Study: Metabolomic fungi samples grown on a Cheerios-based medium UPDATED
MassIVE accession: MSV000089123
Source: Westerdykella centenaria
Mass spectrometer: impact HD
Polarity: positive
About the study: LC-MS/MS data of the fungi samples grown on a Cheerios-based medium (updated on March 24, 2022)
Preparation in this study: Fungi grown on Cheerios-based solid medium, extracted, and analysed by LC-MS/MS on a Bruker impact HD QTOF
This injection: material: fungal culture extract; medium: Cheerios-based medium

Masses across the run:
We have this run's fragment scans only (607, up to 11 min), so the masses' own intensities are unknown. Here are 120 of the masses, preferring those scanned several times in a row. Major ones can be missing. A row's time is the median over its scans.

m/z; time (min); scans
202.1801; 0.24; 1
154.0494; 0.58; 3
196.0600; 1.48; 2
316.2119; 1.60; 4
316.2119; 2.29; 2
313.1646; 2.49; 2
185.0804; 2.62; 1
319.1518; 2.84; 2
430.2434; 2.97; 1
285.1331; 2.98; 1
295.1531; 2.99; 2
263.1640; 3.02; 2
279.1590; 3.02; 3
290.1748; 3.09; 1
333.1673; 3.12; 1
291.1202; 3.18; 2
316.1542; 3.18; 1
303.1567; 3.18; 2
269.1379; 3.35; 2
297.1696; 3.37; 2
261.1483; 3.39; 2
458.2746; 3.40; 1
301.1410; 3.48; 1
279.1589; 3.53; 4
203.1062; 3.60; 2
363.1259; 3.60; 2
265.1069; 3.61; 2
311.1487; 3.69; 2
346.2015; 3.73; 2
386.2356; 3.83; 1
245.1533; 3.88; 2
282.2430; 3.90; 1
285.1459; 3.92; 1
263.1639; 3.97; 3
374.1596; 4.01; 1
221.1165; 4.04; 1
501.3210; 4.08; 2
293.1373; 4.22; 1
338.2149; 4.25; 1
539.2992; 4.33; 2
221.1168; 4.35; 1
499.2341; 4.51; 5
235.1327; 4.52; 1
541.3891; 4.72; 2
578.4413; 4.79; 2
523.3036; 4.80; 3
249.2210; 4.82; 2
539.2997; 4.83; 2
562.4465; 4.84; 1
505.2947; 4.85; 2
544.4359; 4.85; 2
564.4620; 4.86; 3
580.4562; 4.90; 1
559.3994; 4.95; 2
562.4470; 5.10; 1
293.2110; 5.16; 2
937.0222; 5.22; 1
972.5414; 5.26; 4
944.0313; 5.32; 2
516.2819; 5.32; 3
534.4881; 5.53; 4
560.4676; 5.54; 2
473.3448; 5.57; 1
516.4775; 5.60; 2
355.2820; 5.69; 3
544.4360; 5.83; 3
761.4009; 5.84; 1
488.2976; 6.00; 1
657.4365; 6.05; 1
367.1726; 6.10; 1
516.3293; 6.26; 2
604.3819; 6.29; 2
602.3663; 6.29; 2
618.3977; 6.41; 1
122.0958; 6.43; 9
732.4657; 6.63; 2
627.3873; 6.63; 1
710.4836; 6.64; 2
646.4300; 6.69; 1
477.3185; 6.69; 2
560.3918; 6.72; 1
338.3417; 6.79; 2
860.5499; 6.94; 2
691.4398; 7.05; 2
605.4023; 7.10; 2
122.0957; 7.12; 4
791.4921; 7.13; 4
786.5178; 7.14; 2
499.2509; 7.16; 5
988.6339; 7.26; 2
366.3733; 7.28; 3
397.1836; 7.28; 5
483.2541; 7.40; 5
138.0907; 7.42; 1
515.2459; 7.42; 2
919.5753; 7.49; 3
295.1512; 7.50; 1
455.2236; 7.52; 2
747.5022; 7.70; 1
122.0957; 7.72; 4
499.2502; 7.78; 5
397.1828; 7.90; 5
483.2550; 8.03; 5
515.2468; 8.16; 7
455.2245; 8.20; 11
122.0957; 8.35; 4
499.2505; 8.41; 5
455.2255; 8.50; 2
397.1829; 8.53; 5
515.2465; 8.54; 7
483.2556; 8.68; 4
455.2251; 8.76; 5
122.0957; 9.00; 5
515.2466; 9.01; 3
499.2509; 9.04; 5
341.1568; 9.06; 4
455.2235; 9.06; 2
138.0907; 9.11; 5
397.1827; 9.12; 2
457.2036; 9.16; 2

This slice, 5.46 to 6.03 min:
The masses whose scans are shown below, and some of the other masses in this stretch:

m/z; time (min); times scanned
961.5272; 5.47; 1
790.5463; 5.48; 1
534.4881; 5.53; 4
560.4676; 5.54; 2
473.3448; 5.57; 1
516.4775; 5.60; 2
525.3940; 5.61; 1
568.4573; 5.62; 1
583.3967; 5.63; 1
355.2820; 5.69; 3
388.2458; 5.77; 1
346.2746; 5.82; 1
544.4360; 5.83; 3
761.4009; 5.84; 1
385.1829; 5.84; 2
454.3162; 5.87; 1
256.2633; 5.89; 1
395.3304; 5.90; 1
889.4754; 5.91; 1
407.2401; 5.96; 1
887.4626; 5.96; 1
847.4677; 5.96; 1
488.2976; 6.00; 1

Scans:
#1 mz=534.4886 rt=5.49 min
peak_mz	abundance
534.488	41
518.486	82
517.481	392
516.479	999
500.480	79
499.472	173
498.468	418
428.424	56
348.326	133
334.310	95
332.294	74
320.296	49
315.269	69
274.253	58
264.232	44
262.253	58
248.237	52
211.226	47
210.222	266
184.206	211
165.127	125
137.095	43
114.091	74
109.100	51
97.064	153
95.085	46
C34H64NO3+; most likely C34H63NO3 as [M+H]+. No structure assigned. Estimated probability 0.93.
Annotated peaks:
534.488 precursor
516.479 C34H62NO2+
498.468 C34H60NO+
428.424 C30H54N+
348.326 C23H42NO+
334.310 C22H40NO+
332.294 C22H38NO+
320.296 C21H38NO+
274.253 C19H32N+
264.232 C17H30NO+
262.253 C18H32N+
248.237 C17H30N+
210.222 C14H28N+
184.206 C12H26N+
165.127 C11H17O+
137.095 C9H13O+
114.091 C6H12NO+
109.100 C8H13+
97.064 C6H9O+
95.085 C7H11+

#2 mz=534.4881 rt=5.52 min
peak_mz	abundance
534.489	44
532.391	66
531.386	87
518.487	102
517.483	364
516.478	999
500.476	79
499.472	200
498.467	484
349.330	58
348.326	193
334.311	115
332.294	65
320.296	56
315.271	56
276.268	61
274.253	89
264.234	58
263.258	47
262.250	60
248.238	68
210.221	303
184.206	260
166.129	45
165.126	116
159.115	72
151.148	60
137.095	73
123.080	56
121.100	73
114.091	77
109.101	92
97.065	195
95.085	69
C34H64NO3+; most likely C34H63NO3 as [M+H]+. No structure assigned. Estimated probability 0.93.
Annotated peaks:
534.489 precursor
516.478 C34H62NO2+
498.467 C34H60NO+
348.326 C23H42NO+
334.311 C22H40NO+
332.294 C22H38NO+
320.296 C21H38NO+
276.268 C19H34N+
274.253 C19H32N+
264.234 C17H30NO+
262.250 C18H32N+
248.238 C17H30N+
210.221 C14H28N+
184.206 C12H26N+
165.126 C11H17O+
151.148 C11H19+
137.095 C9H13O+
121.100 C9H13+
114.091 C6H12NO+
109.101 C8H13+
97.065 C6H9O+
95.085 C7H11+

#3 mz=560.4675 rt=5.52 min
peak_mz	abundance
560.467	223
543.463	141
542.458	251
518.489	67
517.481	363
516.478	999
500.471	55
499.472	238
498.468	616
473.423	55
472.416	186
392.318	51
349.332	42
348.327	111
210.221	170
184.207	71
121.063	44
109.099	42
Neutral losses: H2O to 542.458, CO2 to 516.478.

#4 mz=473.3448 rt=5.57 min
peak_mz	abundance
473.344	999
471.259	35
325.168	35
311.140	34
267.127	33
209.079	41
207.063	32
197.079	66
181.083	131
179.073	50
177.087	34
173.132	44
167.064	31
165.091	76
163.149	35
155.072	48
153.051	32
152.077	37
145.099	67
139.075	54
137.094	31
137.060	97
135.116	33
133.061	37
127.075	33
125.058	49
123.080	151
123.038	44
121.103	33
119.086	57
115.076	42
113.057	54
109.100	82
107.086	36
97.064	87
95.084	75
Tentative composition C24H50NaO7+. Another ion of the same compound would help confirm this. Estimated probability 0.70.
Annotated peaks:
473.344 precursor
173.132 C13H17+
165.091 C10H13O2+
163.149 C12H19+
139.075 C8H11O2+
137.094 C7H14NaO+
135.116 C10H15+
127.075 C7H11O2+
125.058 C5H10NaO2+
119.086 C9H11+
115.076 C6H11O2+
113.057 C4H10NaO2+
109.100 C8H13+
107.086 C8H11+
97.064 C6H9O+
95.084 C7H11+

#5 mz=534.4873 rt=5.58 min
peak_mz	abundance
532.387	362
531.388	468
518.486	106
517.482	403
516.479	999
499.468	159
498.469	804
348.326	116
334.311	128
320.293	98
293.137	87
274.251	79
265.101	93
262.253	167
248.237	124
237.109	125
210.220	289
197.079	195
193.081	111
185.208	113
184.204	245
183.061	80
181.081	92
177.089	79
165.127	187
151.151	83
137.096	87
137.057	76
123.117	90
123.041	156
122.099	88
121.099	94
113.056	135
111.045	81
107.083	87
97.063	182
C34H64NO3+; most likely C34H63NO3 as [M+H]+. No structure assigned. Estimated probability 0.89.
Annotated peaks:
516.479 C34H62NO2+
498.469 C34H60NO+
348.326 C23H42NO+
334.311 C22H40NO+
320.293 C21H38NO+
274.251 C19H32N+
262.253 C18H32N+
248.237 C17H30N+
210.220 C14H28N+
165.127 C11H17O+
137.096 C9H13O+
123.117 C9H15+
111.045 C6H7O2+

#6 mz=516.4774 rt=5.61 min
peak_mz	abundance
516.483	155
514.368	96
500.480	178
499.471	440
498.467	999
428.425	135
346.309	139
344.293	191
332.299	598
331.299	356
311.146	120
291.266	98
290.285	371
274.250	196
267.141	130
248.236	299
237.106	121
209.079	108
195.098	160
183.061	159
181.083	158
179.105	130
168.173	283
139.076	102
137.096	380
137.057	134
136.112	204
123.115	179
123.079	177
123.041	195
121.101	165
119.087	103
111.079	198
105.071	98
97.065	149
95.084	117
Appears at about the same time as scan 1, and the two masses fit one molecule, C34H63NO3, as [M+H]+ there and [M+H-H2O]+ here. So this ion is probably C34H62NO2+.
Annotated peaks:
498.467 C34H60NO+
428.425 C30H54N+
346.309 C23H40NO+
344.293 C23H38NO+
331.299 C23H39O+
291.266 C20H35O+
290.285 C20H36N+
248.236 C17H30N+
179.105 C11H15O2+
168.173 C11H22N+
139.076 C8H11O2+
137.096 C9H13O+
136.112 C9H14N+
121.101 C9H13+
111.079 C7H11O+
105.071 C8H9+
97.065 C6H9O+

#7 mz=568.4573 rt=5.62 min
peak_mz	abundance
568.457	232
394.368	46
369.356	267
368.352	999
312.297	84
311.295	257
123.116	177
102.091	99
C33H62NO6+; most likely C33H61NO6 as [M+H]+. No structure assigned. Estimated probability 0.83.
Ranked candidates for C33H61NO6 [M+H]+:
0.21 CCCCCCCCCCCCCCCCCC(=O)OCCN1C(C)(C)CC(OC(=O)CCC(=O)O)CC1(C)C (in silico)
0.79 not listed
Annotated peaks:
568.457 precursor
394.368 C25H48NO2+
368.352 C23H46NO2+
311.295 C20H39O2+
123.116 C9H15+
102.091 C5H12NO+

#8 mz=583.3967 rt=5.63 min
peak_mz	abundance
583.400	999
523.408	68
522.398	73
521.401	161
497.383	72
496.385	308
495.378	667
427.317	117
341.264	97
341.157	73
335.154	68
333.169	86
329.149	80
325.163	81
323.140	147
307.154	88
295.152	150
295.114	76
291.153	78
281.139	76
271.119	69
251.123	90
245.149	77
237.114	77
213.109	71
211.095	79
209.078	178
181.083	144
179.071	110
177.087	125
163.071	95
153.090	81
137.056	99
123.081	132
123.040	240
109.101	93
Low-mass fragments fit 109.101 C8H13+.

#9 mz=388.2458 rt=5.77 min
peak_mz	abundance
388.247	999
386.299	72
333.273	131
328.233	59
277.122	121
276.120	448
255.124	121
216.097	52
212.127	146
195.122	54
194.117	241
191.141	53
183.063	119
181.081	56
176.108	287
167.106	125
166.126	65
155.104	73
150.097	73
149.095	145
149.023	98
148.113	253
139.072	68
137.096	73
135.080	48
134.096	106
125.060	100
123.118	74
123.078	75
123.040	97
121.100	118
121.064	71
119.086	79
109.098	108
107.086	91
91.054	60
Tentative composition C21H35NNaO4+. Another ion of the same compound would help confirm this. Estimated probability 0.82.
Annotated peaks:
388.247 precursor
276.120 C13H19NNaO4+
212.127 C11H18NO3+
194.117 C11H16NO2+
191.141 C11H20NaO+
183.063 C7H12NaO4+
176.108 C11H14NO+
167.106 C10H15O2+
155.104 C7H16NaO2+
149.095 C10H13O+
149.023 C8H5O3+
148.113 C10H14N+
139.072 C6H12NaO2+
137.096 C9H13O+
135.080 C9H11O+
134.096 C9H12N+
125.060 C7H9O2+
121.100 C9H13+
121.064 C8H9O+
119.086 C9H11+
107.086 C8H11+
91.054 C7H7+

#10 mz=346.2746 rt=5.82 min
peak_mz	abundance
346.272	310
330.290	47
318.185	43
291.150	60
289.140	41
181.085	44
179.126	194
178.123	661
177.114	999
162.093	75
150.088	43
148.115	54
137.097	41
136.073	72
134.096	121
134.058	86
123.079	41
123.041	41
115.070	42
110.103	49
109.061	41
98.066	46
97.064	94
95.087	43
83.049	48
C22H36NO2+; most likely C22H35NO2 as [M+H]+. No structure assigned. Estimated probability 0.75.
Annotated peaks:
346.272 precursor
178.123 C11H16NO+
134.096 C9H12N+
97.064 C6H9O+
83.049 C5H7O+

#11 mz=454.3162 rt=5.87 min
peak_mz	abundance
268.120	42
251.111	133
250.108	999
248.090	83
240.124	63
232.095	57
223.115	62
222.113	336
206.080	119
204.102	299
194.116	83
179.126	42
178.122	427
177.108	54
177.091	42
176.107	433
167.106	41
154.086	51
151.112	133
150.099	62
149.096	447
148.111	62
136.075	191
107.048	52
Tentative composition C25H44NO6+. Another ion of the same compound would help confirm this. Estimated probability 0.74.
Annotated peaks:
248.090 C13H14NO4+
240.124 C12H18NO4+
232.095 C13H14NO3+
222.113 C12H16NO3+
206.080 C11H12NO3+
204.102 C12H14NO2+
194.116 C11H16NO2+
178.122 C11H16NO+
177.091 C11H13O2+
176.107 C11H14NO+
167.106 C10H15O2+
154.086 C8H12NO2+
151.112 C10H15O+
149.096 C10H13O+
148.111 C10H14N+
136.075 C8H10NO+
107.048 C7H7O+

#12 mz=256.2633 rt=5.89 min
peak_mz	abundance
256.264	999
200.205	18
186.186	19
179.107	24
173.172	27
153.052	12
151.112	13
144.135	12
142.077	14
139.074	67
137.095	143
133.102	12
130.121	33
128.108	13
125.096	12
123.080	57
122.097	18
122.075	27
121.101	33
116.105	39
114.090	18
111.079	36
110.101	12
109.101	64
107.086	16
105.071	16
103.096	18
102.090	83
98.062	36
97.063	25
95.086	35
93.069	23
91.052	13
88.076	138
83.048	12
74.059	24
The ion is C16H34NO+.

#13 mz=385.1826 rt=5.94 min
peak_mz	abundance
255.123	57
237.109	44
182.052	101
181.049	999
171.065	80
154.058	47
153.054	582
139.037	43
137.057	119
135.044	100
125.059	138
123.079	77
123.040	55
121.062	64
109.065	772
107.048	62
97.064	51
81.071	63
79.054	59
Low-mass fragments fit 81.071 C6H9+, 79.054 C6H7+.

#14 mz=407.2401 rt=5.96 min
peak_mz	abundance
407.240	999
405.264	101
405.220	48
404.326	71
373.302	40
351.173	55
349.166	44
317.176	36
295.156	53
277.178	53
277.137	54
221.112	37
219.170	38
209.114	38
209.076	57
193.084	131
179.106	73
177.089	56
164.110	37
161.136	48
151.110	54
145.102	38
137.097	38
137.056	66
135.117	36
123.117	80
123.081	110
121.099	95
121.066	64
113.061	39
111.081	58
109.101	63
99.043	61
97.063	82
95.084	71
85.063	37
Tentative composition C21H36NaO6+. A better scan would help confirm this. Estimated probability 0.72.
Annotated peaks:
407.240 precursor
219.170 C13H24NaO+
209.114 C10H18NaO3+
193.084 C9H14NaO3+
179.106 C11H15O2+
151.110 C10H15O+
145.102 C11H13+
135.117 C10H15+
123.117 C9H15+
121.066 C8H9O+
113.061 C6H9O2+
111.081 C7H11O+
109.101 C8H13+
99.043 C5H7O2+

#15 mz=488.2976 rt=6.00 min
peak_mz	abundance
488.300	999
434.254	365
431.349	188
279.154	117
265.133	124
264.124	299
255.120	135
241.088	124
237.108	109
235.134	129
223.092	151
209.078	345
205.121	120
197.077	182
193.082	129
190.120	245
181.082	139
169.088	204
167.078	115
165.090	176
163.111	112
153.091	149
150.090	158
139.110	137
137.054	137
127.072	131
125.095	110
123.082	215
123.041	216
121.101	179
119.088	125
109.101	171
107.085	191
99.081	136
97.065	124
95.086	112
Tentative composition C26H43NNaO6+. Estimated probability 0.69.
Annotated peaks:
488.300 precursor
279.154 C14H24NaO4+
264.124 C14H18NO4+
255.120 C11H20NaO5+
237.108 C11H18NaO4+
235.134 C14H19O3+
223.092 C10H16NaO4+
209.078 C9H14NaO4+
197.077 C8H14NaO4+
190.120 C10H17NNaO+
181.082 C8H14NaO3+
169.088 C12H11N+•
165.090 C10H13O2+
163.111 C11H15O+
153.091 C9H13O2+
150.090 C9H12NO+
139.110 C7H16NaO+
127.072 C5H12NaO2+
125.095 C8H13O+
121.101 C9H13+
109.101 C8H13+
107.085 C8H11+
99.081 C6H11O+
97.065 C6H9O+
95.086 C7H11+

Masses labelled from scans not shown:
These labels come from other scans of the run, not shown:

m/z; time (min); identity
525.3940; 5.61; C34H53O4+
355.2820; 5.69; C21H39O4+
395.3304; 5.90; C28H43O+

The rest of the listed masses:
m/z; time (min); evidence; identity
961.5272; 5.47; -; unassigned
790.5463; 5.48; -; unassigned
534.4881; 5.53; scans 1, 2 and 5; probably C34H63NO3 [M+H]+
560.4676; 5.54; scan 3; unassigned
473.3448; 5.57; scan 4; tentatively C24H50NaO7+
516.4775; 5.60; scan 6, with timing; probably [M+H-H2O]+ of the molecule that gives 534.4881 (C34H63NO3)
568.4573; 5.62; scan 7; probably C33H61NO6 [M+H]+
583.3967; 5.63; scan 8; unassigned
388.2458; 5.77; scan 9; tentatively C21H35NNaO4+
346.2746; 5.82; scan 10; probably C22H35NO2 [M+H]+
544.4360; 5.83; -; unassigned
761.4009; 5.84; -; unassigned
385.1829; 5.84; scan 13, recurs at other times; unassigned (perhaps background, or a peak's tail)
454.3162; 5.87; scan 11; tentatively C25H44NO6+
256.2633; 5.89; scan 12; probably C16H34NO+
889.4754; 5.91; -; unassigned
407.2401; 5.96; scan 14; tentatively C21H36NaO6+
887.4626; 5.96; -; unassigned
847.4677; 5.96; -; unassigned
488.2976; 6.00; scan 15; tentatively C26H43NNaO6+

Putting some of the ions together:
- At 5.53 min, 2 masses probably come from one molecule, C34H63NO3: 534.4881 [M+H]+ and 516.4775 [M+H-H2O]+.